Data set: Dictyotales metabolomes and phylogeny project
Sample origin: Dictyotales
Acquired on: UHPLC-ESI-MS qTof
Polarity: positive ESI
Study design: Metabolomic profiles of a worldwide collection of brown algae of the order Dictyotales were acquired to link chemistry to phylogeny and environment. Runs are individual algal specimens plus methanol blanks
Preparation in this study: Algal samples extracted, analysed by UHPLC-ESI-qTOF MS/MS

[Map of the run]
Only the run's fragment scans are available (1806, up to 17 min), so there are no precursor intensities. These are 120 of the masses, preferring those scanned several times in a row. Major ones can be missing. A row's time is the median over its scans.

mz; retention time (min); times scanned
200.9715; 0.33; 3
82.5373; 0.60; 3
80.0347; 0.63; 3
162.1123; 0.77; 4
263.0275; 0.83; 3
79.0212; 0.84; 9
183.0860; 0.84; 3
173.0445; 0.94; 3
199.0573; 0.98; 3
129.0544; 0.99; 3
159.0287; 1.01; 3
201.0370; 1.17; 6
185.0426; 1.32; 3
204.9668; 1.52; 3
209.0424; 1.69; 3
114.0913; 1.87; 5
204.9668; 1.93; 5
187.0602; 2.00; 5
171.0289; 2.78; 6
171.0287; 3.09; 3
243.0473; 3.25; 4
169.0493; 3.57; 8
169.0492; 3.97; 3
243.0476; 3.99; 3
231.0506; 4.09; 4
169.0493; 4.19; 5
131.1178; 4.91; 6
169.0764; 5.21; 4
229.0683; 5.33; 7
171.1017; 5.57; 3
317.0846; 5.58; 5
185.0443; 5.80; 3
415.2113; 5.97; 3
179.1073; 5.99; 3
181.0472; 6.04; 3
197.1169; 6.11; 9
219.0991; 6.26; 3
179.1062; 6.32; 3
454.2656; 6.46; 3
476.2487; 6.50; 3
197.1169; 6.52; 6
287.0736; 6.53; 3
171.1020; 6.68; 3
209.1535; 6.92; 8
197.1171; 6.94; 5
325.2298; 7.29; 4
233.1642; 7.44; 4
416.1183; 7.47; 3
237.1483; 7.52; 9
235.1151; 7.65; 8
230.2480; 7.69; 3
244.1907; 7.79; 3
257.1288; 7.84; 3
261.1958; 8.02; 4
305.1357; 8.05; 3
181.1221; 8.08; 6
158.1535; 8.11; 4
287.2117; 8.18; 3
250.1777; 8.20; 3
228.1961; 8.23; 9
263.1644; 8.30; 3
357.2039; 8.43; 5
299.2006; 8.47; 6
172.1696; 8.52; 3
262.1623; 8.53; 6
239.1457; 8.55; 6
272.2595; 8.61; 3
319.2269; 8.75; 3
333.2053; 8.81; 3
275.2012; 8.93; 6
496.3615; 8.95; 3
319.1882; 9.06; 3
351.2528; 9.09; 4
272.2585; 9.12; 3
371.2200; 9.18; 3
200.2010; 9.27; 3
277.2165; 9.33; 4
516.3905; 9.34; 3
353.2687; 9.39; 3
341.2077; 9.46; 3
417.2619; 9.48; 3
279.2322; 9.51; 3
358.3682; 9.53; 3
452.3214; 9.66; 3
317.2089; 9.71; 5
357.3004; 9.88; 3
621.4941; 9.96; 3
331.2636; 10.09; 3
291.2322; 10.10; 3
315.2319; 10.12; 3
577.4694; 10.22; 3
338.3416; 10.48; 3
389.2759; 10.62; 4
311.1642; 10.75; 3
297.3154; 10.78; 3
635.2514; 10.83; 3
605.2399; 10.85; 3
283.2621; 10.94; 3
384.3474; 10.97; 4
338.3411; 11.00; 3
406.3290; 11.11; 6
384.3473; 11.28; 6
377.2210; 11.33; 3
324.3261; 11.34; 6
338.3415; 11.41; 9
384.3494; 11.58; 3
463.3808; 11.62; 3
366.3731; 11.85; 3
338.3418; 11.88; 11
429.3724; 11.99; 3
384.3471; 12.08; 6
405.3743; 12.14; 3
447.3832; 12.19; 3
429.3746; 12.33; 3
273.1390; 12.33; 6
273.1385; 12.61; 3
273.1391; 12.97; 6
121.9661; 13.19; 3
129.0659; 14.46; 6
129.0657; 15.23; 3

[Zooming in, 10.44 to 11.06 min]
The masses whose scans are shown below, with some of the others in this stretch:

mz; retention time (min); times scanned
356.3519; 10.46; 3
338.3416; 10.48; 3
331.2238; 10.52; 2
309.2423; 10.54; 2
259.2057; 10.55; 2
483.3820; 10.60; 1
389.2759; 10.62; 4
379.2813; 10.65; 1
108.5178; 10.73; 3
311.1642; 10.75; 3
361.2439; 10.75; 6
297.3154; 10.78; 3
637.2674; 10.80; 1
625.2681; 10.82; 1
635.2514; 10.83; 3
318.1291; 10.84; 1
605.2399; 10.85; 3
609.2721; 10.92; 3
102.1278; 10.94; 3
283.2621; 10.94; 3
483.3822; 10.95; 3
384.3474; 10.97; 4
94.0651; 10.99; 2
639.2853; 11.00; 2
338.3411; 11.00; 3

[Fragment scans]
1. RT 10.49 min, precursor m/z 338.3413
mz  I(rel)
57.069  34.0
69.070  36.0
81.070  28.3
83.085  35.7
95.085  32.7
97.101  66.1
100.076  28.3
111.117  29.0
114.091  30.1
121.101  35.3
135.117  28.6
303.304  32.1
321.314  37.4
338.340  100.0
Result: The ion is C22H44NO+.
Peaks: m/z 338.340 C22H44NO+ (precursor); m/z 321.314 C22H41O+ (loss of NH3); m/z 303.304 C22H39+ (loss of H2O + NH3); m/z 135.117 C10H15+; m/z 121.101 C9H13+; m/z 114.091 C6H12NO+; m/z 111.117 C8H15+; m/z 100.076 C5H10NO+; m/z 97.101 C7H13+; m/z 95.085 C7H11+; m/z 83.085 C6H11+; m/z 81.070 C6H9+; m/z 69.070 C5H9+; m/z 57.069 C4H9+

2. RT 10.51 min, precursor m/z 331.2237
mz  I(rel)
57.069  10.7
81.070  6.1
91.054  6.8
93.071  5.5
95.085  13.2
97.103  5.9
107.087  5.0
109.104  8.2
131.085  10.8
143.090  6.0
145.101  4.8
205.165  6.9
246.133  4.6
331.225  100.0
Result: Best ion formula, uncertain: C21H31O3+. This scan alone may not settle the call.

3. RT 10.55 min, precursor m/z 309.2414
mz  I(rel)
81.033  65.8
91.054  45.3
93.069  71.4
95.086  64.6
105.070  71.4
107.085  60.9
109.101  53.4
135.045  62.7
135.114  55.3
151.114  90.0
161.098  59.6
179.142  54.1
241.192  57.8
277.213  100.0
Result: Small ions: 109.101 C8H13+, 107.085 C8H11+, 105.070 C8H9+, 95.086 C7H11+, 93.069 C7H9+, 91.054 C7H7+. No confident formula. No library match.

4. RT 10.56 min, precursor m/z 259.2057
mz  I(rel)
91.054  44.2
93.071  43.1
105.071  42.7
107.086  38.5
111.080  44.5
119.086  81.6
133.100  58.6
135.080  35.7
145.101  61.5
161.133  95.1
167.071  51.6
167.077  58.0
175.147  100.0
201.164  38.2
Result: The ion is C18H27O+.
Peaks: m/z 201.164 C15H21+ (loss of C3H6O); m/z 175.147 C13H19+ (loss of C5H8O); m/z 161.133 C12H17+ (loss of C6H10O); m/z 145.101 C11H13+ (loss of C7H14O); m/z 135.080 C9H11O+ (loss of C9H16); m/z 133.100 C10H13+ (loss of C8H14O); m/z 119.086 C9H11+ (loss of C9H16O); m/z 111.080 C7H11O+ (loss of C11H16); m/z 107.086 C8H11+ (loss of C10H16O); m/z 91.054 C7H7+ (loss of C11H20O)

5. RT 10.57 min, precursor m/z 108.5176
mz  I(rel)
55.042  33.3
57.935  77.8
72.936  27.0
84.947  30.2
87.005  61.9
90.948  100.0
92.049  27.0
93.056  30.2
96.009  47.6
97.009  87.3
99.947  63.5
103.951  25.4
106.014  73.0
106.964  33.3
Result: No confident formula. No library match.

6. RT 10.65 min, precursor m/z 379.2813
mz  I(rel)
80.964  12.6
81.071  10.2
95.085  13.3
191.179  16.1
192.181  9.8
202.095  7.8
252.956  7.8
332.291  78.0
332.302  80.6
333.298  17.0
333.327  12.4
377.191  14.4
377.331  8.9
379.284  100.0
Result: Small ions: 95.085 C7H11+. No confident formula. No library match.

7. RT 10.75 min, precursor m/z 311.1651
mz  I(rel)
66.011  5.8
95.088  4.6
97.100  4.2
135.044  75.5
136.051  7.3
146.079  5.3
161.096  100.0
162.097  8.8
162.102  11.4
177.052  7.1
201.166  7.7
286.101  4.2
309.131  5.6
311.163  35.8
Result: C20H22O3, seen as [M+H]+; assigned to Avobenzone, COc1ccc(C(=O)CC(=O)c2ccc(C(C)(C)C)cc2)cc1.
Peaks: m/z 311.163 C20H23O3+ (precursor); m/z 161.096 C11H13O+ from *C(=O)c1ccc(C(C)(C)C)cc1; m/z 135.044 C8H7O2+ methylenedioxybenzyl or methoxybenzoyl; m/z 97.100 C7H13+
Possible structures for C20H22O3 [M+H]+ (probability): Avobenzone, COc1ccc(C(=O)CC(=O)c2ccc(C(C)(C)C)cc2)cc1 0.92; something else 0.08

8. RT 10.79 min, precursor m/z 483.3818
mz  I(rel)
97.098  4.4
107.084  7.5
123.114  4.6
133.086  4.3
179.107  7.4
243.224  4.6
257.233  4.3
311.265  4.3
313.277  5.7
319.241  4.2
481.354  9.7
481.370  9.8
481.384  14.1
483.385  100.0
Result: No confident formula. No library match.

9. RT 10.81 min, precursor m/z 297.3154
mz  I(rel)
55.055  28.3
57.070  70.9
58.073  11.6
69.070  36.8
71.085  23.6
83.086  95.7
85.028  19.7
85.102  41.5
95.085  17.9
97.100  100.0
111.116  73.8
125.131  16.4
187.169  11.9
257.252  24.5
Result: Ion C20H41O+, likely [M+H]+ of C20H40O; structure open.
Peaks: m/z 125.131 C9H17+ (loss of C11H24O); m/z 111.116 C8H15+ (loss of C12H26O); m/z 97.100 C7H13+; m/z 95.085 C7H11+; m/z 85.102 C6H13+; m/z 83.086 C6H11+; m/z 71.085 C5H11+; m/z 69.070 C5H9+; m/z 57.070 C4H9+; m/z 55.055 C4H7+

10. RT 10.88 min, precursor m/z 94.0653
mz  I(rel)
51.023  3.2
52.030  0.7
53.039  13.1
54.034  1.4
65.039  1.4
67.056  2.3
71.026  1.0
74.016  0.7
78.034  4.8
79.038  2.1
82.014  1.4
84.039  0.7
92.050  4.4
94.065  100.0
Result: The ion is C6H8N+.
Peaks: m/z 94.065 C6H8N+ (precursor); m/z 78.034 C5H4N+ (loss of CH4); m/z 65.039 C5H5+ (loss of CH3N); m/z 54.034 C3H4N+ (loss of C3H4); m/z 53.039 C4H5+ (loss of C2H3N); m/z 51.023 C4H3+ (loss of C2H5N)

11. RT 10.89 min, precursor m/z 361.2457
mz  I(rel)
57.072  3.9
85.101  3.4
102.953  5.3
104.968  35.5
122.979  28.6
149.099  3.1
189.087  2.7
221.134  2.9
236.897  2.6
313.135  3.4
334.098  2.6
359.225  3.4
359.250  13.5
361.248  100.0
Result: Small ions: 85.101 C6H13+. No confident formula. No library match.

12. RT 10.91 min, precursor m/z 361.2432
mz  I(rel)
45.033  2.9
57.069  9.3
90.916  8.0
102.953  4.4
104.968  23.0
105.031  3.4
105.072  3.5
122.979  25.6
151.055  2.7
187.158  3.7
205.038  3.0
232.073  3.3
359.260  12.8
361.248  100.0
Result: Small ions: 57.069 C4H9+, 45.033 C2H5O+. No confident formula. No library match.

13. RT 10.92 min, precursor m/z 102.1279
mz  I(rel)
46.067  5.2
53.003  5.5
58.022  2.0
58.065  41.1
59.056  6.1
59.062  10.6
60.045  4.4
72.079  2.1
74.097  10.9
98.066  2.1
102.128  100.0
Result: [M+H]+ of C6H15N; best candidate, uncertain: Triethylamine, CCN(CC)CC. Likely class: Organonitrogen compounds. This scan alone may not settle the call.
Peaks: m/z 102.128 C6H16N+ (precursor); m/z 74.097 C4H12N+ (loss of C2H4); m/z 58.065 C3H8N+ (loss of C3H8)
Possible structures for C6H15N [M+H]+ (probability): Triethylamine, CCN(CC)CC 0.59; something else 0.41

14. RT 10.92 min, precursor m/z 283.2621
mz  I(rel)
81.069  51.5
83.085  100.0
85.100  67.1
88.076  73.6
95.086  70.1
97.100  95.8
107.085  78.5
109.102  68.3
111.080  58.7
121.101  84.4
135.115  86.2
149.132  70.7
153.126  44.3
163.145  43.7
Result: The ion is C18H35O2+.
Peaks: m/z 149.132 C11H17+; m/z 121.101 C9H13+; m/z 111.080 C7H11O+ (loss of C11H24O); m/z 109.102 C8H13+ (loss of C10H22O2); m/z 107.085 C8H11+; m/z 97.100 C7H13+ (loss of C11H22O2); m/z 95.086 C7H11+ (loss of C11H24O2); m/z 85.100 C6H13+ (loss of C12H22O2); m/z 83.085 C6H11+; m/z 81.069 C6H9+

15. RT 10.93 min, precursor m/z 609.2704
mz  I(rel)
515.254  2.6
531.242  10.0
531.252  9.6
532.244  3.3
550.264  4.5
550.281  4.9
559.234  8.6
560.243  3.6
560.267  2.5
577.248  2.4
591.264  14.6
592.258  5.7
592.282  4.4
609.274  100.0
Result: Best ion formula, uncertain: C35H37N4O6+.
Peaks: m/z 609.274 C35H37N4O6+ (precursor); m/z 591.264 C35H35N4O5+ (loss of H2O); m/z 560.243 C34H32N4O4+•; m/z 559.234 C34H31N4O4+; m/z 531.242 C33H31N4O3+ (loss of C2H6O3); m/z 515.254 C31H35N2O5+ (loss of C4H2N2O)

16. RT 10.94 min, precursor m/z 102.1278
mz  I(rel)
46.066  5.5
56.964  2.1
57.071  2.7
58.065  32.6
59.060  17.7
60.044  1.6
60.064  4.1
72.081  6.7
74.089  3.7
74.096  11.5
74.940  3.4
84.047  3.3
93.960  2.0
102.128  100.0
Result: [M+H]+ of C6H15N; best candidate, uncertain: Triethylamine, CCN(CC)CC. This scan alone may not settle the call.
Peaks: m/z 102.128 C6H16N+ (precursor); m/z 74.096 C4H12N+ (loss of C2H4); m/z 72.081 C4H10N+ (loss of C2H6); m/z 58.065 C3H8N+ (loss of C3H8); m/z 57.071 C4H9+ (loss of C2H7N); m/z 46.066 C2H8N+ (loss of C4H8)
Possible structures for C6H15N [M+H]+ (probability): Triethylamine, CCN(CC)CC 0.57; something else 0.43

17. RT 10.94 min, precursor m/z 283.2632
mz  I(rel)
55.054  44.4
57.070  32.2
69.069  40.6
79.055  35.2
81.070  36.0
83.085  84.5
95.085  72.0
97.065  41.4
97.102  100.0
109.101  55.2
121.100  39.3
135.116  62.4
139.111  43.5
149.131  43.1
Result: The ion is C18H35O2+.
Peaks: m/z 139.111 C9H15O+ (loss of C9H20O); m/z 121.100 C9H13+; m/z 109.101 C8H13+ (loss of C10H22O2); m/z 97.102 C7H13+ (loss of C11H22O2); m/z 97.065 C6H9O+ (loss of C12H26O); m/z 95.085 C7H11+ (loss of C11H24O2); m/z 83.085 C6H11+; m/z 81.070 C6H9+; m/z 79.055 C6H7+; m/z 69.069 C5H9+; m/z 57.070 C4H9+; m/z 55.054 C4H7+

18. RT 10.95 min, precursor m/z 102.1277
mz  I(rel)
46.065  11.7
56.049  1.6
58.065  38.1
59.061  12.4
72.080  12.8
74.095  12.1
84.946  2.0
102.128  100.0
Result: [M+H]+ of C6H15N, probably Triethylamine, CCN(CC)CC.
Peaks: m/z 102.128 C6H16N+ (precursor); m/z 72.080 C4H10N+ (loss of C2H6); m/z 58.065 C3H8N+ (loss of C3H8); m/z 46.065 C2H8N+ (loss of C4H8)
Possible structures for C6H15N [M+H]+ (probability): Triethylamine, CCN(CC)CC 0.82; something else 0.18

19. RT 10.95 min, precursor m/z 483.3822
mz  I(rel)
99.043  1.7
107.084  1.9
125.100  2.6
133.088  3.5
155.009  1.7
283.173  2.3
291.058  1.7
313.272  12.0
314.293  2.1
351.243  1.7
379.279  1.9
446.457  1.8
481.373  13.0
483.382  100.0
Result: No confident formula. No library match.

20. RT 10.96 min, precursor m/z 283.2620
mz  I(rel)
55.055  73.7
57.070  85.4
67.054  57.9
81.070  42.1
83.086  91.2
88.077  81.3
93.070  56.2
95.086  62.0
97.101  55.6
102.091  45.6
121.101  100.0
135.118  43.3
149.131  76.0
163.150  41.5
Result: [M+H]+ of FA 18:1, C18H34O2.
Peaks: m/z 149.131 C11H17+; m/z 121.101 C9H13+; m/z 97.101 C7H13+ (loss of C11H22O2); m/z 95.086 C7H11+ (loss of C11H24O2); m/z 93.070 C7H9+; m/z 83.086 C6H11+; m/z 81.070 C6H9+; m/z 67.054 C5H7+; m/z 57.070 C4H9+; m/z 55.055 C4H7+

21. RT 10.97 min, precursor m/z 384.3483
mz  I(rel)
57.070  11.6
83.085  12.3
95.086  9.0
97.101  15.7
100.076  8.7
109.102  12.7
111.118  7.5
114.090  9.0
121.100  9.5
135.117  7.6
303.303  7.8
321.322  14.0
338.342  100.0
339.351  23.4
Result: Ion C23H46NO3+, likely [M+H]+ of C23H45NO3; structure open.
Peaks: m/z 338.342 C22H44NO+ (loss of CH2O2); m/z 303.303 C22H39+; m/z 135.117 C10H15+; m/z 114.090 C6H12NO+; m/z 111.118 C8H15+; m/z 109.102 C8H13+; m/z 100.076 C5H10NO+; m/z 97.101 C7H13+; m/z 95.086 C7H11+; m/z 83.085 C6H11+; m/z 57.070 C4H9+

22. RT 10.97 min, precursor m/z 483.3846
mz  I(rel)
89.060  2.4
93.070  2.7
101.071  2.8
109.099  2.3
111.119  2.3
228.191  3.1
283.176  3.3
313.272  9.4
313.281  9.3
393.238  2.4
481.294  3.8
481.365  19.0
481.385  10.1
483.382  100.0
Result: Small ions: 101.071 C4H9N2O+, 93.070 C7H9+, 89.060 C4H9O2+. No confident formula. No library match.

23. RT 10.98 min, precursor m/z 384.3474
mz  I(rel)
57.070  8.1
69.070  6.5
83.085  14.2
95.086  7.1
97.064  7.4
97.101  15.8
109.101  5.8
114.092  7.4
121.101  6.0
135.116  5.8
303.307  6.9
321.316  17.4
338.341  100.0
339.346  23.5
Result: Ion C23H46NO3+, likely [M+H]+ of C23H45NO3; structure open.
Peaks: m/z 338.341 C22H44NO+ (loss of CH2O2); m/z 321.316 C22H41O+ (loss of CH5NO2); m/z 135.116 C10H15+; m/z 121.101 C9H13+; m/z 114.092 C6H12NO+; m/z 109.101 C8H13+; m/z 97.101 C7H13+; m/z 97.064 C6H9O+; m/z 95.086 C7H11+; m/z 83.085 C6H11+; m/z 69.070 C5H9+; m/z 57.070 C4H9+
Possible structures for C23H45NO3 [M+H]+ (probability): 23-amino-23-oxotricosanoic acid, NC(=O)CCCCCCCCCCCCCCCCCCCCCC(=O)O 0.14; something else 0.86

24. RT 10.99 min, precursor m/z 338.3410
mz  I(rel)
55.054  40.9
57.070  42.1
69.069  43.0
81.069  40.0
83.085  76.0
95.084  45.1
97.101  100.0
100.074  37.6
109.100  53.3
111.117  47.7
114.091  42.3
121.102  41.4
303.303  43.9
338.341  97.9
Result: C22H43NO, seen as [M+H]+: FA 22:1 amide. The chain is known only by its carbons and double bonds.
Peaks: m/z 338.341 C22H44NO+ (precursor); m/z 303.303 C22H39+ (loss of H2O + NH3); m/z 121.102 C9H13+; m/z 114.091 C6H12NO+; m/z 111.117 C8H15+; m/z 109.100 C8H13+; m/z 97.101 C7H13+; m/z 95.084 C7H11+; m/z 83.085 C6H11+; m/z 81.069 C6H9+; m/z 69.069 C5H9+; m/z 57.070 C4H9+; m/z 55.054 C4H7+

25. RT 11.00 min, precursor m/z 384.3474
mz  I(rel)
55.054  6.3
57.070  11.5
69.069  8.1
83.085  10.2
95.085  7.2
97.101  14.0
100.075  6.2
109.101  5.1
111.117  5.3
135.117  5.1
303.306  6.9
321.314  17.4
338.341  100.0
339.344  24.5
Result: Ion C23H46NO3+, likely [M+H]+ of C23H45NO3; structure open.
Peaks: m/z 338.341 C22H44NO+ (loss of CH2O2); m/z 321.314 C22H41O+ (loss of CH5NO2); m/z 303.306 C22H39+; m/z 135.117 C10H15+; m/z 111.117 C8H15+; m/z 109.101 C8H13+; m/z 100.075 C5H10NO+; m/z 97.101 C7H13+; m/z 95.085 C7H11+; m/z 83.085 C6H11+; m/z 69.069 C5H9+; m/z 57.070 C4H9+; m/z 55.054 C4H7+

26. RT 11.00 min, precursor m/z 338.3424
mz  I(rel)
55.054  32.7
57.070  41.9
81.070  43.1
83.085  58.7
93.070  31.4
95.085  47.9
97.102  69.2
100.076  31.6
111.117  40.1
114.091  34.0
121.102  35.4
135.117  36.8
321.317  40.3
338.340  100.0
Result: The ion is C22H44NO+.
Peaks: m/z 338.340 C22H44NO+ (precursor); m/z 321.317 C22H41O+ (loss of NH3); m/z 135.117 C10H15+; m/z 121.102 C9H13+; m/z 114.091 C6H12NO+; m/z 111.117 C8H15+; m/z 100.076 C5H10NO+; m/z 97.102 C7H13+; m/z 95.085 C7H11+; m/z 93.070 C7H9+; m/z 83.085 C6H11+; m/z 81.070 C6H9+; m/z 57.070 C4H9+; m/z 55.054 C4H7+

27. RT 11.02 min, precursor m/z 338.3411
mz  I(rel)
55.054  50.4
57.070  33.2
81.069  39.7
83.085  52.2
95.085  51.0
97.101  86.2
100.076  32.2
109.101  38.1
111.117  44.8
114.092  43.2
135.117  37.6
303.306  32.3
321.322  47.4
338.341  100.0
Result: The ion is C22H44NO+. Likely class: Fatty Acyls.
Peaks: m/z 338.341 C22H44NO+ (precursor); m/z 303.306 C22H39+ (loss of H2O + NH3); m/z 135.117 C10H15+; m/z 114.092 C6H12NO+; m/z 111.117 C8H15+; m/z 109.101 C8H13+; m/z 100.076 C5H10NO+; m/z 97.101 C7H13+; m/z 95.085 C7H11+; m/z 83.085 C6H11+; m/z 81.069 C6H9+; m/z 57.070 C4H9+; m/z 55.054 C4H7+

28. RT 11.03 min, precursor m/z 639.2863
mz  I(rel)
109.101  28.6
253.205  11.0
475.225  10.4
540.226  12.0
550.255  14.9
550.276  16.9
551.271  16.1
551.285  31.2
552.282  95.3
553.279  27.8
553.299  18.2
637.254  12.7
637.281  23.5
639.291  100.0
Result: Small ions: 109.101 C8H13+. No confident formula. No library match.

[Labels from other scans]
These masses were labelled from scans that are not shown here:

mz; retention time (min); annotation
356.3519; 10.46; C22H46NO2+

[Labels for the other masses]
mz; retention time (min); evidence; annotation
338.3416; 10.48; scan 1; C22H44NO+
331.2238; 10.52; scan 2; tentatively C21H31O3+
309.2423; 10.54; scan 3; unlabelled
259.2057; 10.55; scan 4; C18H27O+
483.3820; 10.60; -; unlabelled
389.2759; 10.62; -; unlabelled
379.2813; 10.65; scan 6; unlabelled
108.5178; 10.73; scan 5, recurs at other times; unlabelled (perhaps background, or a peak's tail)
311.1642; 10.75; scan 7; Avobenzone, C20H22O3 [M+H]+
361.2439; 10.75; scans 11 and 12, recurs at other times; unlabelled (perhaps background, or a peak's tail)
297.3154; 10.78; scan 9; probably C20H40O [M+H]+
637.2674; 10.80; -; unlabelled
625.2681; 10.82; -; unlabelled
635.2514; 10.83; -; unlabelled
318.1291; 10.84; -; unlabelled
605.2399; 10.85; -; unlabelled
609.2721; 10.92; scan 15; tentatively C35H37N4O6+
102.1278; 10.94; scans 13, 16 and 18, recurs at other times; likely Triethylamine, C6H15N [M+H]+, usually a lab contaminant (perhaps background, or a peak's tail)
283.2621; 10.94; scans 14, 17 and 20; FA 18:1, C18H34O2 [M+H]+
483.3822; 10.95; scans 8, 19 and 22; unlabelled
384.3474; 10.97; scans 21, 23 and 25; probably C23H45NO3 [M+H]+
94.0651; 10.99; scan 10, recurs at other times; C6H8N+ (perhaps background, or a peak's tail)
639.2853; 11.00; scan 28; unlabelled
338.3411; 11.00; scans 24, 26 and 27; putatively FA 22:1 amide, C22H43NO [M+H]+, usually a lab contaminant